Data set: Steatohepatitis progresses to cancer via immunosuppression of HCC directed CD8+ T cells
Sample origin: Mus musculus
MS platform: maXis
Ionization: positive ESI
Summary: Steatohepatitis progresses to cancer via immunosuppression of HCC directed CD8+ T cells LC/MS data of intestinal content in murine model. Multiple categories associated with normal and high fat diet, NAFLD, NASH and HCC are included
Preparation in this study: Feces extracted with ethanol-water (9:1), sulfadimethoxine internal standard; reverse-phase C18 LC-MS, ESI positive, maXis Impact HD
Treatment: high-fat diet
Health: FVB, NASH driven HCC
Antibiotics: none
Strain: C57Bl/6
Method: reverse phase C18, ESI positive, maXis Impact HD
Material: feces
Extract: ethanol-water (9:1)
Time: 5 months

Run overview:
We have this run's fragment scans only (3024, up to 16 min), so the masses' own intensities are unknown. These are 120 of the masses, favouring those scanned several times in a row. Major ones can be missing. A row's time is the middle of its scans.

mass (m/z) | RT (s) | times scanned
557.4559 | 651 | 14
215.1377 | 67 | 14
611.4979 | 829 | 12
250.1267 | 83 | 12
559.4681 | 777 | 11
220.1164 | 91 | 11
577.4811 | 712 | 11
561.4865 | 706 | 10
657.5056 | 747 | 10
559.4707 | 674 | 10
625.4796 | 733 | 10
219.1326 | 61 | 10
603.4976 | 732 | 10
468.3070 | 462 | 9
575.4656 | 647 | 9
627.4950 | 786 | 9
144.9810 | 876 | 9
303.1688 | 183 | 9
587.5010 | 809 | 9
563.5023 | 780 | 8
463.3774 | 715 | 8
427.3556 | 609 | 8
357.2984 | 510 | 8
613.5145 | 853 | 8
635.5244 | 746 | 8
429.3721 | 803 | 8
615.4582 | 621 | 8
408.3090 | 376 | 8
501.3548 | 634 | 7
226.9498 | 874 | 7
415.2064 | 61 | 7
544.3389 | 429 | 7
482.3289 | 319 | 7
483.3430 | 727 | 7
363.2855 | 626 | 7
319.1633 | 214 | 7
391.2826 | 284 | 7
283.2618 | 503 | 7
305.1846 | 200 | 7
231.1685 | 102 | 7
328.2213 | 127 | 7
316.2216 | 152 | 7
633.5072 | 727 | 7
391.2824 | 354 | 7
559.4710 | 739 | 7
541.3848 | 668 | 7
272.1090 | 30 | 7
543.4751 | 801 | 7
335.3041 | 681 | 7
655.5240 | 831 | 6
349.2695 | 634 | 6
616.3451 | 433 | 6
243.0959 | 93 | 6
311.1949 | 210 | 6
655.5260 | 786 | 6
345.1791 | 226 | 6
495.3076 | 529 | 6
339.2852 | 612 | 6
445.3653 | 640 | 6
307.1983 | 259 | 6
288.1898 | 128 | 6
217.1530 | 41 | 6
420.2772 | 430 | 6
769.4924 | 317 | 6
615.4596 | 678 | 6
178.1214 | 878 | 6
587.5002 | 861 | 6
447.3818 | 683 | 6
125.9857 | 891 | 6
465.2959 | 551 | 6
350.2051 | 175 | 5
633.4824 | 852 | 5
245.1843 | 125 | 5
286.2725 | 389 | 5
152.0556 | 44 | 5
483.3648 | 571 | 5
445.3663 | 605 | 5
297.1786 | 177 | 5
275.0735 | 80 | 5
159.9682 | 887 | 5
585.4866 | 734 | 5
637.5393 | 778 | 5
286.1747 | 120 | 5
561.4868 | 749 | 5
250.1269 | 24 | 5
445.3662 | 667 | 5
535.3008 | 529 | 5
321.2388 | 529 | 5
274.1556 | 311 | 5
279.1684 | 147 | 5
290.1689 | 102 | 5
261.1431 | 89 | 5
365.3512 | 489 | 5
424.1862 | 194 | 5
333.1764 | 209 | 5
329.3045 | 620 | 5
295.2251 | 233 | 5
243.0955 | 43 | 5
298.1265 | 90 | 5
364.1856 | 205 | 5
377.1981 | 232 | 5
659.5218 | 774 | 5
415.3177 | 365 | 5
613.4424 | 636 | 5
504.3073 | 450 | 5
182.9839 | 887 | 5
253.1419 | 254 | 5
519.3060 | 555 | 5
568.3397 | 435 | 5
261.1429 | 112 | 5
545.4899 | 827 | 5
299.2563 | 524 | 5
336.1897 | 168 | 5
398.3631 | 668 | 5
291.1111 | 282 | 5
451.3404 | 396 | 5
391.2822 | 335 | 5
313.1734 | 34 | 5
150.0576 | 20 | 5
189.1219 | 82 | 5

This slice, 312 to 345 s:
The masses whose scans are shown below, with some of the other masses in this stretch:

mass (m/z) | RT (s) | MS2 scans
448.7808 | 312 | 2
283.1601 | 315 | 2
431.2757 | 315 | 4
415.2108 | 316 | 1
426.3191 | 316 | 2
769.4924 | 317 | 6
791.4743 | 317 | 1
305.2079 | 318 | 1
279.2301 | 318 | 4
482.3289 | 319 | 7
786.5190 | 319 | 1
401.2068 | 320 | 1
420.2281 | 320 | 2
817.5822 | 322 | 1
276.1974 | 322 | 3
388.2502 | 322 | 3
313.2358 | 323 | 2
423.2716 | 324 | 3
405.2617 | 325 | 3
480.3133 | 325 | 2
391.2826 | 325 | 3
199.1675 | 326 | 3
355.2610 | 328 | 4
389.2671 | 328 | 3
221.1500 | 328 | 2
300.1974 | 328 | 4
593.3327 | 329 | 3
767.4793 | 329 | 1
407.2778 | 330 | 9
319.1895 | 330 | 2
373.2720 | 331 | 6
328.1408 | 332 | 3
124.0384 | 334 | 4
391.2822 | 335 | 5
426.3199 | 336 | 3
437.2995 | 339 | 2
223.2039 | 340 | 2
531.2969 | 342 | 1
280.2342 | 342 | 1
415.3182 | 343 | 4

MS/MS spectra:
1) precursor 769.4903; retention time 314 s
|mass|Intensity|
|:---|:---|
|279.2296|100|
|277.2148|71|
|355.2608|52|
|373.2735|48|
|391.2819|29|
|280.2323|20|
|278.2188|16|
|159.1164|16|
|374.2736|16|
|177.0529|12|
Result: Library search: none. Formula: undetermined. Fragments with one fitting formula: 159.1164 C12H15+.

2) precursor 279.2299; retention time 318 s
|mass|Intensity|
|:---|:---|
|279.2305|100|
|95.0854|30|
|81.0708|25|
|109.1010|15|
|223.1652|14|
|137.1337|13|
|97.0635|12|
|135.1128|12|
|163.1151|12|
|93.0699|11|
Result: Ion formula C18H31O2+; adduct and structure open.

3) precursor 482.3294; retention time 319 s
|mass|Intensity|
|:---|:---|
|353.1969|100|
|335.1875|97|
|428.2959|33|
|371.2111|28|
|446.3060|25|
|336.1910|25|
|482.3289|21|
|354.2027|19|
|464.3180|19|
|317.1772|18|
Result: C27H48NO4S+; most likely C27H47NO4S as [M+H]+. No structure assigned. Estimated probability 0.71.
Structure candidates for C27H47NO4S [M+H]+, most likely first:
CSCCNC(=O)CCC(C)C1CCC2C3C(O)C(O)C4CC(O)CCC4(C)C3CCC12C (0.40)
CSCCNC(=O)CCC(C)C1CCC2C3C(O)CC4CC(O)CCC4(C)C3CC(O)C12C (0.22)
other (0.38)
Peak formulas, by exact mass:
482.3289 = precursor
464.3180 = C27H46NO3S+ loss of H2O
446.3060 = C27H44NO2S+ loss of 2 H2O
428.2959 = C27H42NOS+ loss of 3 H2O
317.1772 = C16H29O4S+ loss of C11H19N

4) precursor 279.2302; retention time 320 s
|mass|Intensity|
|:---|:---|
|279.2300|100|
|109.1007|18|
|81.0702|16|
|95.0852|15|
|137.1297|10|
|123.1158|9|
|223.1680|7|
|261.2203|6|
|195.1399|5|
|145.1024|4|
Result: Probably FA 18:3, C18H30O2, as [M+H]+. Estimated probability 0.76.
Peak formulas, by exact mass:
279.2300 = precursor
261.2203 = C18H29O+ loss of H2O
223.1680 = C14H23O2+ loss of C4H8
123.1158 = C9H15+ loss of C9H16O2
109.1007 = C8H13+ loss of C10H18O2
95.0852 = C7H11+ loss of C11H20O2
81.0702 = C6H9+ loss of C12H22O2

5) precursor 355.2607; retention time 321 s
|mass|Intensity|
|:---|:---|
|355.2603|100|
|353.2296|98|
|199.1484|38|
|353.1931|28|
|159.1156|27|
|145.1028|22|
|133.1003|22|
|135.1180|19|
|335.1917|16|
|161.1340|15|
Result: Ion formula C24H35O2+; adduct and structure open. This scan alone may not settle the call.

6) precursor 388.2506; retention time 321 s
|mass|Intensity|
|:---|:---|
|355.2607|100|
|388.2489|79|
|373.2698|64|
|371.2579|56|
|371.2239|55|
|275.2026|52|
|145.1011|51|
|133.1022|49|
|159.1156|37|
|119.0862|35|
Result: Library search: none. Formula: undetermined. Mass differences fit NH3 to 371.2239. Fragments with one fitting formula: 145.1011 C11H13+.

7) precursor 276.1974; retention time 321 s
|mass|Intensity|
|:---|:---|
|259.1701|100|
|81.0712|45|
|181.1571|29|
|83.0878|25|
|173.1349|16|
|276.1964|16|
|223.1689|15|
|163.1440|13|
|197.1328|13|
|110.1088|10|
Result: Ion formula probably C14H30NO2S+. This scan alone may not settle the call. Estimated probability 0.72.
Peak formulas, by exact mass:
276.1964 = precursor
259.1701 = C14H27O2S+ loss of NH3
181.1571 = C12H21O+
173.1349 = C10H21S+ loss of C4H9NO2

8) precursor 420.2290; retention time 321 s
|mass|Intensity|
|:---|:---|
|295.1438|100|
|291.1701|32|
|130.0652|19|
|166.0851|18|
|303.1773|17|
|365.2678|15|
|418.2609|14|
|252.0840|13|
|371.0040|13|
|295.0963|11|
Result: Ion formula probably C25H30N3O3+. This scan alone may not settle the call. Estimated probability 0.79.
Peak formulas, by exact mass:
295.1438 = C18H19N2O2+ loss of C7H11NO
291.1701 = C16H23N2O3+ loss of C9H7N
166.0851 = C9H12NO2+
130.0652 = C9H8N+

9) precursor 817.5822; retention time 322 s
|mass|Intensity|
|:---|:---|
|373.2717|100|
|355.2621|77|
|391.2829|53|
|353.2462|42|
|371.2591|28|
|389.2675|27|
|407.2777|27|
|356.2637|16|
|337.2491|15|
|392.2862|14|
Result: Ion formula C48H81O10+; adduct and structure open. Estimated probability 0.95. Class: Steroids and steroid derivatives.
Peak formulas, by exact mass:
407.2777 = C24H39O5+
391.2829 = C24H39O4+
389.2675 = C24H37O4+
373.2717 = C24H37O3+
371.2591 = C24H35O3+
355.2621 = C24H35O2+
353.2462 = C24H33O2+
337.2491 = C24H33O+

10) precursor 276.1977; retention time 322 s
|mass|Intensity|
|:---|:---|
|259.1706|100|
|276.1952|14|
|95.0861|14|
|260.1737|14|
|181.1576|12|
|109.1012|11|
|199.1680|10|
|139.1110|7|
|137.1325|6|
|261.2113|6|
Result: Ion formula probably C14H30NO2S+. This scan alone may not settle the call. Estimated probability 0.70.
Peak formulas, by exact mass:
276.1952 = precursor
259.1706 = C14H27O2S+ loss of NH3
199.1680 = C12H23O2+ loss of C2H7NS
181.1576 = C12H21O+
139.1110 = C9H15O+
137.1325 = C10H17+
109.1012 = C8H13+
95.0861 = C7H11+

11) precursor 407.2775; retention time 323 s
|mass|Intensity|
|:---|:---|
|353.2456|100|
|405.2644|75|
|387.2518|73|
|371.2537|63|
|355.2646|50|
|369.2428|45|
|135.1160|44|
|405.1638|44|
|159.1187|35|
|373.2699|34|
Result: Ion formula C24H39O5+; adduct and structure open.

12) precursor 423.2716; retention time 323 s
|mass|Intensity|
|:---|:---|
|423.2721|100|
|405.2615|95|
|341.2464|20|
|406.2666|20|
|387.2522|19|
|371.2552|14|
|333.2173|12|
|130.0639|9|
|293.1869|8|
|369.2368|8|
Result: C24H39O6+; most likely C24H38O6 as [M+H]+. No structure assigned. Estimated probability 0.87.
Peak formulas, by exact mass:
423.2721 = precursor
405.2615 = C24H37O5+ loss of H2O
387.2522 = C24H35O4+ loss of 2 H2O
341.2464 = C23H33O2+
333.2173 = C24H29O+
293.1869 = C21H25O+

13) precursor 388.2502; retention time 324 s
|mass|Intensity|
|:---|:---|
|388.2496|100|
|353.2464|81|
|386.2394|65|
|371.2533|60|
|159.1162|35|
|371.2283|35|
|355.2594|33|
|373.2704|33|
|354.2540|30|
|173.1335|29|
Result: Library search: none. Formula: undetermined. Fragments with one fitting formula: 159.1162 C12H15+.

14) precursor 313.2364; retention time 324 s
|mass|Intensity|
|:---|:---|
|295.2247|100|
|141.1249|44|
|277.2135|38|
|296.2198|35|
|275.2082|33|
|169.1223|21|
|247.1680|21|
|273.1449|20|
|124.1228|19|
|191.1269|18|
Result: Ion formula probably C18H33O4+. Some main peaks are unassigned, so the spectrum may be mixed.

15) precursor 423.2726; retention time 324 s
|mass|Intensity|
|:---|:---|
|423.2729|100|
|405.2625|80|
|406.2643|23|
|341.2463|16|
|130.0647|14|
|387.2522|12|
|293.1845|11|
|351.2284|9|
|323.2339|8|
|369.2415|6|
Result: C24H39O6+; most likely C24H38O6 as [M+H]+. No structure assigned. Estimated probability 0.89.
Peak formulas, by exact mass:
423.2729 = precursor
405.2625 = C24H37O5+ loss of H2O
387.2522 = C24H35O4+ loss of 2 H2O
369.2415 = C24H33O3+ loss of 3 H2O
351.2284 = C24H31O2+
341.2463 = C23H33O2+
323.2339 = C23H31O+

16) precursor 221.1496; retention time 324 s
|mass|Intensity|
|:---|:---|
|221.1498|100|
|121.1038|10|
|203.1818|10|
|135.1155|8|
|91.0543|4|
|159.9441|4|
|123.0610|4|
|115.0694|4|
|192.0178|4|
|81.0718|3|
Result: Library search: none. Formula: undetermined.

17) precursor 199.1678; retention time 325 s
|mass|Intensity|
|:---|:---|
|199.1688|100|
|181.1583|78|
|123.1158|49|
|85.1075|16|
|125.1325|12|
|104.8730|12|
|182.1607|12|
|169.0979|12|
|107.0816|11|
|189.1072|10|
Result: C12H23O2+; most likely C12H22O2 as [M+H]+. No structure assigned. Estimated probability 0.74.
Peak formulas, by exact mass:
199.1688 = precursor
181.1583 = C12H21O+ loss of H2O
125.1325 = C9H17+ loss of C3H6O2
123.1158 = C9H15+ loss of C3H8O2

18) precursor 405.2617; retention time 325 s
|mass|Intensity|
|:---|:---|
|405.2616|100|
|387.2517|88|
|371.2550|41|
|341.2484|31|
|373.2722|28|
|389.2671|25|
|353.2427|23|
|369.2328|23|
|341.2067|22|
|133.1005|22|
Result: Ion formula C24H37O5+; adduct and structure open. This scan alone may not settle the call.

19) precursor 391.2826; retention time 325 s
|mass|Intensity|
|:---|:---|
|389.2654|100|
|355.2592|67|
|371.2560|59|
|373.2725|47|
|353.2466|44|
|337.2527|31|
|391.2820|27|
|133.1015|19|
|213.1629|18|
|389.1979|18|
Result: Ion formula C24H39O4+; adduct and structure open. Possibly formed in the source.

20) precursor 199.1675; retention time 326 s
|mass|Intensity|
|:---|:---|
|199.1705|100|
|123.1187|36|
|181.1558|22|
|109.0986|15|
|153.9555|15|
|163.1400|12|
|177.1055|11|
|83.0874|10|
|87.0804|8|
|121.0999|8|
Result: Ion formula probably C12H23O2+. This scan alone may not settle the call.

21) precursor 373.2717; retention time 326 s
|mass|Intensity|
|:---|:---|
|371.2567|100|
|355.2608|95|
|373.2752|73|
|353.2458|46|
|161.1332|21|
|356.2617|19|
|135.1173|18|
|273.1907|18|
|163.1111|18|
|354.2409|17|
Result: Ion formula probably C24H37O3+.

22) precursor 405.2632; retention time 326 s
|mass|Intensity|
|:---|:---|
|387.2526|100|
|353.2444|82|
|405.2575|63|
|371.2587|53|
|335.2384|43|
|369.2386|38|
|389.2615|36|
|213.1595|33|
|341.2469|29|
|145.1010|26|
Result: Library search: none. Formula: undetermined. Mass differences fit H2O to 387.2526, CH2O2 + H2O to 341.2469. Fragments with one fitting formula: 145.1010 C11H13+.

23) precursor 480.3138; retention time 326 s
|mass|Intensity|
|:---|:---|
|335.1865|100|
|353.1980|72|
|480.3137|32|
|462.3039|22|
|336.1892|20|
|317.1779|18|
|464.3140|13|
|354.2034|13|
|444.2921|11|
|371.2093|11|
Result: Ion formula probably C27H46NO4S+. This scan alone may not settle the call.

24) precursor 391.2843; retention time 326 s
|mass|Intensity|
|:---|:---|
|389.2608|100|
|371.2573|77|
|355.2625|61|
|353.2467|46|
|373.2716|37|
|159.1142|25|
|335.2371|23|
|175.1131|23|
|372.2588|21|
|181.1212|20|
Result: Ion formula probably C24H39O4+.

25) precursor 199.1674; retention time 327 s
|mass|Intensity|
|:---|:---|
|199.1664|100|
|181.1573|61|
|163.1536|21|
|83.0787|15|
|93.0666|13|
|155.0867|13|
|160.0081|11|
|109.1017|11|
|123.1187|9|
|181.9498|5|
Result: Tentatively the lipid FA 12:1 (C12H22O2, [M+H]+).

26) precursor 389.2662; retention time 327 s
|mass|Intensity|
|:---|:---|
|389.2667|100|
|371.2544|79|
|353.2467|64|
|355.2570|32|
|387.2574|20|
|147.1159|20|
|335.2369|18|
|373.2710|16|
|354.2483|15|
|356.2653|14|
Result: Ion formula C24H37O4+; adduct and structure open. Estimated probability 0.99. Class: Steroids and steroid derivatives.
Structure candidates for C24H36O4 [M+H]+, most likely first:
3,12-Diketocholanic acid, CC(CCC(=O)O)C1CCC2C3CCC4CC(=O)CCC4(C)C3CC(=O)C12C (0.18)
3,11-Dioxo-5beta-cholan-24-oic Acid, CC(CCC(=O)O)C1CCC2C3CCC4CC(=O)CCC4(C)C3C(=O)CC12C (0.03)
3beta-Hydroxy-11-oxo-5beta-chol-8-en-24-oic Acid, CC(CCC(=O)O)C1CCC2C3=C(C(=O)CC21C)C1(C)CCC(O)CC1CC3 (0.03)
other (0.76)
Peak formulas, by exact mass:
389.2667 = precursor
371.2544 = C24H35O3+ loss of H2O
353.2467 = C24H33O2+ loss of 2 H2O
335.2369 = C24H31O+ loss of 3 H2O
147.1159 = C11H15+

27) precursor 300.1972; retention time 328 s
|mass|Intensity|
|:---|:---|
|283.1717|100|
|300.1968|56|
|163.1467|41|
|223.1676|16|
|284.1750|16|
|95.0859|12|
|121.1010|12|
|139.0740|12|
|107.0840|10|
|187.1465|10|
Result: Ion formula probably C16H30NO2S+. Estimated probability 0.78.
Peak formulas, by exact mass:
300.1968 = precursor
283.1717 = C16H27O2S+ loss of NH3
223.1676 = C14H23O2+ loss of C2H7NS
187.1465 = C14H19+
163.1467 = C12H19+ loss of C4H11NO2S
139.0740 = C8H11O2+ loss of C8H19NS
121.1010 = C9H13+ loss of C7H17NO2S
107.0840 = C8H11+ loss of C8H19NO2S
95.0859 = C7H11+

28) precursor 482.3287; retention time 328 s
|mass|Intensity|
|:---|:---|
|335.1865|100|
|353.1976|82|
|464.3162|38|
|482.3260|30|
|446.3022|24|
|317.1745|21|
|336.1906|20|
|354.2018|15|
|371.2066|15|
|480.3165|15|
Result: Ion formula C27H48NO4S+; adduct and structure open. This scan alone may not settle the call.

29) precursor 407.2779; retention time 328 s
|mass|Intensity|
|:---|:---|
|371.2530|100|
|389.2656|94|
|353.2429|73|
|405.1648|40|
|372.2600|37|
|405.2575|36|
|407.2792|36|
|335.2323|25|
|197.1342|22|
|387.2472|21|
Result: Ion formula probably C24H39O5+. This scan alone may not settle the call.

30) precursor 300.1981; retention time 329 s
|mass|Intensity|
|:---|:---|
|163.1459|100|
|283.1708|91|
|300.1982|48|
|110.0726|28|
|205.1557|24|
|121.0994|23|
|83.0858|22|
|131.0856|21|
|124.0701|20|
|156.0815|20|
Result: Ion formula probably C16H30NO2S+. Estimated probability 0.78.
Peak formulas, by exact mass:
300.1982 = precursor
283.1708 = C16H27O2S+ loss of NH3
131.0856 = C10H11+
121.0994 = C9H13+ loss of C7H17NO2S
83.0858 = C6H11+

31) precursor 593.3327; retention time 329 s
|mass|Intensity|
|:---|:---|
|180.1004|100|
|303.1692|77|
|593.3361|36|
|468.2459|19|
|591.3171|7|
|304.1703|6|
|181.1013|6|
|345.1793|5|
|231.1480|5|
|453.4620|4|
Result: [M+H]+ of C33H44N4O6; best candidate, uncertain: Urobilinogen, CCC1=C(C)C(Cc2[nH]c(Cc3[nH]c(CC4NC(=O)C(C)=C4CC)c(C)c3CCC(=O)O)c(CCC(=O)O)c2C)NC1=O. Estimated probability 0.60. Class: Tetrapyrroles and derivatives.
Structure candidates for C33H44N4O6 [M+H]+, most likely first:
Urobilinogen, CCC1=C(C)C(Cc2[nH]c(Cc3[nH]c(CC4NC(=O)C(C)=C4CC)c(C)c3CCC(=O)O)c(CCC(=O)O)c2C)NC1=O (0.60)
CCC1=C(C)C(Cc2[nH]c(Cc3[nH]c(CC4NC(=O)C(CC)=C4C)c(C)c3CCC(=O)O)c(CCC(=O)O)c2C)NC1=O (0.06)
other (0.34)
Peak formulas, by exact mass:
593.3361 = precursor
468.2459 = C26H34N3O5+ loss of C7H11NO
345.1793 = C19H25N2O4+
303.1692 = C17H23N2O3+
231.1480 = C14H19N2O+
180.1004 = C10H14NO2+

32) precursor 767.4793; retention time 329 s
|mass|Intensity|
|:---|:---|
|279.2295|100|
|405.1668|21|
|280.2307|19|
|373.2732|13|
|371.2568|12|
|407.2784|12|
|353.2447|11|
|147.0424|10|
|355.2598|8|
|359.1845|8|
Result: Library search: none. Formula: undetermined.

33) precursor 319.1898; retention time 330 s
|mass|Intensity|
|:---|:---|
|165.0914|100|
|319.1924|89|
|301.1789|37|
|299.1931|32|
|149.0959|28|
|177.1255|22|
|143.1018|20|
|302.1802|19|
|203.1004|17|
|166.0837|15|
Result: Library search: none. Formula: undetermined. Mass differences fit H2O to 301.1789.

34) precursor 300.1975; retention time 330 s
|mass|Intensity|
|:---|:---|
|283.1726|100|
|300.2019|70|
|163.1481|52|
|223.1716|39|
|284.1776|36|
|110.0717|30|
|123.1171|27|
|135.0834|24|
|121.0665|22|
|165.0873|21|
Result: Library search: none. Formula: undetermined. Mass differences fit NH3 to 283.1726. Fragments with one fitting formula: 163.1481 C12H19+, 123.1171 C9H15+.

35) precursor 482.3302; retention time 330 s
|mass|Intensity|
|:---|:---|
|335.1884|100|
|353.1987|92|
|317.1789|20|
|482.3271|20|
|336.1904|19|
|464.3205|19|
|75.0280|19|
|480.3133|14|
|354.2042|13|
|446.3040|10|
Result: C27H48NO4S+; most likely C27H47NO4S as [M+H]+. No structure assigned. Estimated probability 0.70.
Structure candidates for C27H47NO4S [M+H]+, most likely first:
CSCCNC(=O)CCC(C)C1CCC2C3C(O)C(O)C4CC(O)CCC4(C)C3CCC12C (0.40)
CSCCNC(=O)CCC(C)C1CCC2C3C(O)CC4CC(O)CCC4(C)C3CC(O)C12C (0.22)
other (0.38)
Peak formulas, by exact mass:
482.3271 = precursor
464.3205 = C27H46NO3S+ loss of H2O
446.3040 = C27H44NO2S+ loss of 2 H2O
317.1789 = C16H29O4S+ loss of C11H19N

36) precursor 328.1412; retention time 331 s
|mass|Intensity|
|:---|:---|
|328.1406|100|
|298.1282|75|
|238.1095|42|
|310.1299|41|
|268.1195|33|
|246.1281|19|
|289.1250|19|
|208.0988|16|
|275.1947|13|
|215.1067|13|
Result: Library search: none. Formula: undetermined. Mass differences fit H2O to 310.1299, C2H4O2 to 268.1195.

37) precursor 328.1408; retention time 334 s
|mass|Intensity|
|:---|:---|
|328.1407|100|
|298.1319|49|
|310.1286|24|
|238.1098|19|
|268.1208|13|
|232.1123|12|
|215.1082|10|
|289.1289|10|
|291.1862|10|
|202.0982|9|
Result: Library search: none. Formula: undetermined. Mass differences fit H2O to 310.1286, CH2O to 298.1319, C2H4O2 to 268.1208.

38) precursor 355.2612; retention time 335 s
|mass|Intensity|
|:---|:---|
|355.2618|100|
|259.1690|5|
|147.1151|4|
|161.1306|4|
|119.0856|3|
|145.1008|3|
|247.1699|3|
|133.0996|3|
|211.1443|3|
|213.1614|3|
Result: C24H35O2+; most likely C24H38O4 as [M+H-2H2O]+. No structure assigned. Estimated probability 0.85. Class: Steroids and steroid derivatives.
Structure candidates for C24H38O4 [M+H-2H2O]+, most likely first:
Apocholic acid, CC(CCC(=O)O)C1CCC2=C3CCC4CC(O)CCC4(C)C3CC(O)C21C (0.28)
CC(CCC(=O)O)C1CCC2C3C(O)CC4CCC=CC4(C)C3CC(O)C12C (0.18)
other (0.54)
Peak formulas, by exact mass:
355.2618 = precursor
259.1690 = C17H23O2+ loss of C7H12
247.1699 = C16H23O2+ loss of C8H12
213.1614 = C16H21+ loss of C8H14O2
161.1306 = C12H17+ loss of C12H18O2
147.1151 = C11H15+
145.1008 = C11H13+
133.0996 = C10H13+
119.0856 = C9H11+

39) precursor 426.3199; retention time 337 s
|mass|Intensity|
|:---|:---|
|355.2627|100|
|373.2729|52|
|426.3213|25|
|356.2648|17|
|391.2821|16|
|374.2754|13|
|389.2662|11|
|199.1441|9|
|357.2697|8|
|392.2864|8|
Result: [M+NH4]+ of C24H40O5; probably cholic acid, CC(CCC(=O)O)C1CCC2C3C(O)CC4CC(O)CCC4(C)C3CC(O)C12C or a near isomer. Estimated probability 0.74. Class: Steroids and steroid derivatives. This scan alone may not settle the call.
Structure candidates for C24H40O5 [M+NH4]+, most likely first:
cholic acid, CC(CCC(=O)O)C1CCC2C3C(O)CC4CC(O)CCC4(C)C3CC(O)C12C (0.13)
Muricholic acid, CC(CCC(=O)O)C1CCC2C3C(O)C(O)C4CC(O)CCC4(C)C3CCC12C (0.05)
1,3,12-Trihydroxycholan-24-oic acid, CC(CCC(=O)O)C1CCC2C3CCC4CC(O)CC(O)C4(C)C3CC(O)C12C (0.04)
other (0.78)
Peak formulas, by exact mass:
426.3213 = precursor
391.2821 = C24H39O4+ loss of H2O + NH3
373.2729 = C24H37O3+ loss of 2 H2O + NH3
355.2627 = C24H35O2+

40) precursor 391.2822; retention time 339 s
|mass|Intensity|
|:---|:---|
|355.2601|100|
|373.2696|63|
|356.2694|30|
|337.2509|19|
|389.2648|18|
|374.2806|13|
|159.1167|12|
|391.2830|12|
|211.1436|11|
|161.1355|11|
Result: Elutes with scan 39, and the two masses fit one molecule, C24H40O5, as [M+NH4]+ there and [M+H-H2O]+ here. So this ion is probably C24H39O4+.
Peak formulas, by exact mass:
391.2830 = precursor
373.2696 = C24H37O3+ loss of H2O
355.2601 = C24H35O2+ loss of 2 H2O
337.2509 = C24H33O+ loss of 3 H2O
159.1167 = C12H15+

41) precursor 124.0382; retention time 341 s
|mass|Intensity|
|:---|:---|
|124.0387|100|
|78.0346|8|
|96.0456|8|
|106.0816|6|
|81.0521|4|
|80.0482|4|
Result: C6H6NO2+; most likely C6H5NO2 as [M+H]+. No structure assigned.

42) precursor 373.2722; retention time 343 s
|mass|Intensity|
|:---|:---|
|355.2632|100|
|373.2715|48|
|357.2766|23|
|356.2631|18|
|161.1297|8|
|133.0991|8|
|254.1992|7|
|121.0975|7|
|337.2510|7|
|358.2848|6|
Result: Comes out with scan 39, and the two masses fit one molecule, C24H40O5, as [M+NH4]+ there and [M+H-2H2O]+ here. The ion is then C24H37O3+.
Peak formulas, by exact mass:
373.2715 = precursor
355.2632 = C24H35O2+ loss of H2O
337.2510 = C24H33O+ loss of 2 H2O

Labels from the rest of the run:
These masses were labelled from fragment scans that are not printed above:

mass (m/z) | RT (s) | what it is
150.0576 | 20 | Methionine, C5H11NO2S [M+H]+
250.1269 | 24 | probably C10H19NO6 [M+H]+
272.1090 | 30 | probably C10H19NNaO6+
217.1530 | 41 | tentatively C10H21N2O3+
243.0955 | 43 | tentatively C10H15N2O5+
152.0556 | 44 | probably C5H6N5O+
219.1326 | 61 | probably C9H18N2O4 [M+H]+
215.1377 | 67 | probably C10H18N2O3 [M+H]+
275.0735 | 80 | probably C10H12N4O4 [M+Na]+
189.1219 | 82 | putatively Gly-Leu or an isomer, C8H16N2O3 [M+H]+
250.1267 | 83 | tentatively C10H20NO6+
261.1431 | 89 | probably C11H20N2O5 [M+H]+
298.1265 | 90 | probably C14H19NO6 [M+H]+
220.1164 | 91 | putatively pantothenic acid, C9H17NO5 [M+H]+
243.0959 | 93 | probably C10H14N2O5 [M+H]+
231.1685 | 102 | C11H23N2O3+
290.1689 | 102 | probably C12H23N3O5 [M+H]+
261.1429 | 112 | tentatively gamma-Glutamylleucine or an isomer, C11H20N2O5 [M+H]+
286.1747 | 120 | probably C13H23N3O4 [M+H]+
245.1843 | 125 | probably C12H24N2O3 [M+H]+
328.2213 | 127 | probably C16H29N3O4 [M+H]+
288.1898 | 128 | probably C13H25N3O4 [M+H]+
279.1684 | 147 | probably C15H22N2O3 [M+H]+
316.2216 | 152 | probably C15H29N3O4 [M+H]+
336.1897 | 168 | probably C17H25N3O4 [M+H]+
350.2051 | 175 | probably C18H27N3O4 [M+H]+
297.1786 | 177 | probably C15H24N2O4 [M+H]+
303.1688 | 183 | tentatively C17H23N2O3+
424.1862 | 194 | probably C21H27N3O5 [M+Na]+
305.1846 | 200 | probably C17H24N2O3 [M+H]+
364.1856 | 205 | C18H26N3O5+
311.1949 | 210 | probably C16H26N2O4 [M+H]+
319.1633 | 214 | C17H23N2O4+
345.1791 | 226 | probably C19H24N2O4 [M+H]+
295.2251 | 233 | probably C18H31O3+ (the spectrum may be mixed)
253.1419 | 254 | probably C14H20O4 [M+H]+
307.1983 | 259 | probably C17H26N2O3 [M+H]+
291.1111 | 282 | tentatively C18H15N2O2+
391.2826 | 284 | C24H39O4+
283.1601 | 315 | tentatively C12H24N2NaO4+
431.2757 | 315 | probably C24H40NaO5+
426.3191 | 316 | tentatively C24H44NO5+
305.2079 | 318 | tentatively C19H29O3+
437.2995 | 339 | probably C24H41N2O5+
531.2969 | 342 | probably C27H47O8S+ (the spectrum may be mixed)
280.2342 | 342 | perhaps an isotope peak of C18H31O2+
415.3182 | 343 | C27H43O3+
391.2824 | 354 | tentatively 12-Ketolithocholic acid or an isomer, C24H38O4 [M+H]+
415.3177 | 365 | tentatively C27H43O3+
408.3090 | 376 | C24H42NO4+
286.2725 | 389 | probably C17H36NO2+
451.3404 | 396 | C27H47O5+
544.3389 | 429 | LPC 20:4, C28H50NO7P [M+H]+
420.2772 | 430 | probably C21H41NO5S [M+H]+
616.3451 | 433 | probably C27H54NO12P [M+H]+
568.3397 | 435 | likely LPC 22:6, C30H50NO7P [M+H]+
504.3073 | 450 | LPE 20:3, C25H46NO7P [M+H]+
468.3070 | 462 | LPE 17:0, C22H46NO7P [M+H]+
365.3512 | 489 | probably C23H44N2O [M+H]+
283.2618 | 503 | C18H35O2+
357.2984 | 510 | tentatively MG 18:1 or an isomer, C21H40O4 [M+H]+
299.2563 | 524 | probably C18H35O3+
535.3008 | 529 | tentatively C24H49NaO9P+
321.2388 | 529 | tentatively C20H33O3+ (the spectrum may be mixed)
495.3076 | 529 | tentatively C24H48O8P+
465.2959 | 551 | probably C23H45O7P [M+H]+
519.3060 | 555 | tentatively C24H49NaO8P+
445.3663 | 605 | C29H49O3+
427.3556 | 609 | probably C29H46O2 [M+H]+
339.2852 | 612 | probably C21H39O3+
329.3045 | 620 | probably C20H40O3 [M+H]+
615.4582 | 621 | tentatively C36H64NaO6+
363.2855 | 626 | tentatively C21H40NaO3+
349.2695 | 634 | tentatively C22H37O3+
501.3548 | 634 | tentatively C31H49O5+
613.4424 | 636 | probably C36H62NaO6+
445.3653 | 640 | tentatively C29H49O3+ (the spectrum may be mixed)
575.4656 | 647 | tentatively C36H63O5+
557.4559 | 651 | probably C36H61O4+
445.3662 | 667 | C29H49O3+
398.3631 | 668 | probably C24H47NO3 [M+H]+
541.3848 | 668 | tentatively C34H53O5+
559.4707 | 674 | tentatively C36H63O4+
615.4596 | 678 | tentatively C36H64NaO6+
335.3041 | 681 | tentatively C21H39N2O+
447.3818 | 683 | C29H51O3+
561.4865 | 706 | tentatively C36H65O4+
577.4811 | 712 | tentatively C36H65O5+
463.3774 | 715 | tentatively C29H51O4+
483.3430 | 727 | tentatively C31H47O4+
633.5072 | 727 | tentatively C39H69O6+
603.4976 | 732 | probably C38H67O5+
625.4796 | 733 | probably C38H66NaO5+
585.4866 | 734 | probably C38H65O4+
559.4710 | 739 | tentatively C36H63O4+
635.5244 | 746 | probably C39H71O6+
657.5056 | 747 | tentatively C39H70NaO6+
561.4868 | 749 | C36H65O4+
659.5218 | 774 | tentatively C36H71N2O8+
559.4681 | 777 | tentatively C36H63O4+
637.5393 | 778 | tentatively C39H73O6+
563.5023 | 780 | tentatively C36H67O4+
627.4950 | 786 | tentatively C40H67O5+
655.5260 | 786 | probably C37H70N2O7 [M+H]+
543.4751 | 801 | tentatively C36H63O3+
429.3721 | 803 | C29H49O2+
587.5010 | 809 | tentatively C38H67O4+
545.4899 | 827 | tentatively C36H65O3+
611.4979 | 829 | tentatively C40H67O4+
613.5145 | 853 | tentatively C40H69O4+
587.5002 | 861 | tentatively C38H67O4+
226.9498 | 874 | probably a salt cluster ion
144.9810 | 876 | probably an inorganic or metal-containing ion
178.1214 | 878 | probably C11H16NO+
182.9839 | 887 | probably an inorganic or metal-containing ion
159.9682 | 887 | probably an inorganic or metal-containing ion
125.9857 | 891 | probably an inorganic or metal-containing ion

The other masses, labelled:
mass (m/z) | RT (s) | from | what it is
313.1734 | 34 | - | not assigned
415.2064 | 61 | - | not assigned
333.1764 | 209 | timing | probably [M+Na]+ of the molecule that gives 311.1949 (C16H26N2O4)
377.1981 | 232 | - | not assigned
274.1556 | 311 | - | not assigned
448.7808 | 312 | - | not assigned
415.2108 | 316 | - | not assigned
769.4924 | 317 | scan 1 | not assigned
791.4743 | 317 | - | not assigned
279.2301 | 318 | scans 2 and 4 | likely FA 18:3, C18H30O2 [M+H]+
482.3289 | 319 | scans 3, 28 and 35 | probably C27H47NO4S [M+H]+
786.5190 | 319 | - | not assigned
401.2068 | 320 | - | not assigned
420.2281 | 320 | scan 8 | tentatively C25H30N3O3+
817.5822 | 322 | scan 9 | C48H81O10+
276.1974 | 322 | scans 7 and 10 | tentatively C14H30NO2S+
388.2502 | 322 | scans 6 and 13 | not assigned
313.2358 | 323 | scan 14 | tentatively C18H33O4+ (the spectrum may be mixed)
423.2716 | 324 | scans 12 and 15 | probably C24H38O6 [M+H]+
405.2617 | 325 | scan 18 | probably C24H37O5+
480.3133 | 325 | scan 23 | tentatively C27H46NO4S+
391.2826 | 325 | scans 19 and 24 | probably C24H39O4+
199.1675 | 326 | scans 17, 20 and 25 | tentatively FA 12:1, C12H22O2 [M+H]+
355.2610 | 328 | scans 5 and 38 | probably C24H38O4 [M+H-2H2O]+
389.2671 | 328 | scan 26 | C24H37O4+
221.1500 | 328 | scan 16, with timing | probably [M+Na]+ of the molecule that gives 199.1675 (tentatively FA 12:1)
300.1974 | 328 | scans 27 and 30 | tentatively C16H30NO2S+
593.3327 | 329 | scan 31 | tentatively Urobilinogen, C33H44N4O6 [M+H]+
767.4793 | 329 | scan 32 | not assigned
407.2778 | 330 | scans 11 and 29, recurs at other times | probably C24H39O5+ (perhaps background, or a peak's tail)
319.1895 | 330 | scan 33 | not assigned
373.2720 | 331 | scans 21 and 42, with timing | probably [M+H-2H2O]+ of the molecule that gives 426.3199 (likely cholic acid or an isomer)
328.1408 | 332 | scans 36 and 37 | not assigned
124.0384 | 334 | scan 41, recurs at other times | probably C6H5NO2 [M+H]+ (perhaps background, or a peak's tail)
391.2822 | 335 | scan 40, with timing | probably [M+H-H2O]+ of the molecule that gives 426.3199 (likely cholic acid or an isomer)
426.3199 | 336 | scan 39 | likely cholic acid or an isomer, C24H40O5 [M+NH4]+
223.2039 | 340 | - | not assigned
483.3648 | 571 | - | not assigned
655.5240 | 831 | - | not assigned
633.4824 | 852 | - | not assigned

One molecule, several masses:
- At 210 s, 2 masses probably come from one molecule, C16H26N2O4: 311.1949 [M+H]+ and 333.1764 [M+Na]+.
- At 326 s, 2 masses probably come from one molecule, tentatively FA 12:1 (C12H22O2): 199.1675 [M+H]+ and 221.1500 [M+Na]+.
- At 336 s, 3 masses probably come from one molecule, likely cholic acid or an isomer (C24H40O5): 426.3199 [M+NH4]+, 391.2822 [M+H-H2O]+ and 373.2720 [M+H-2H2O]+.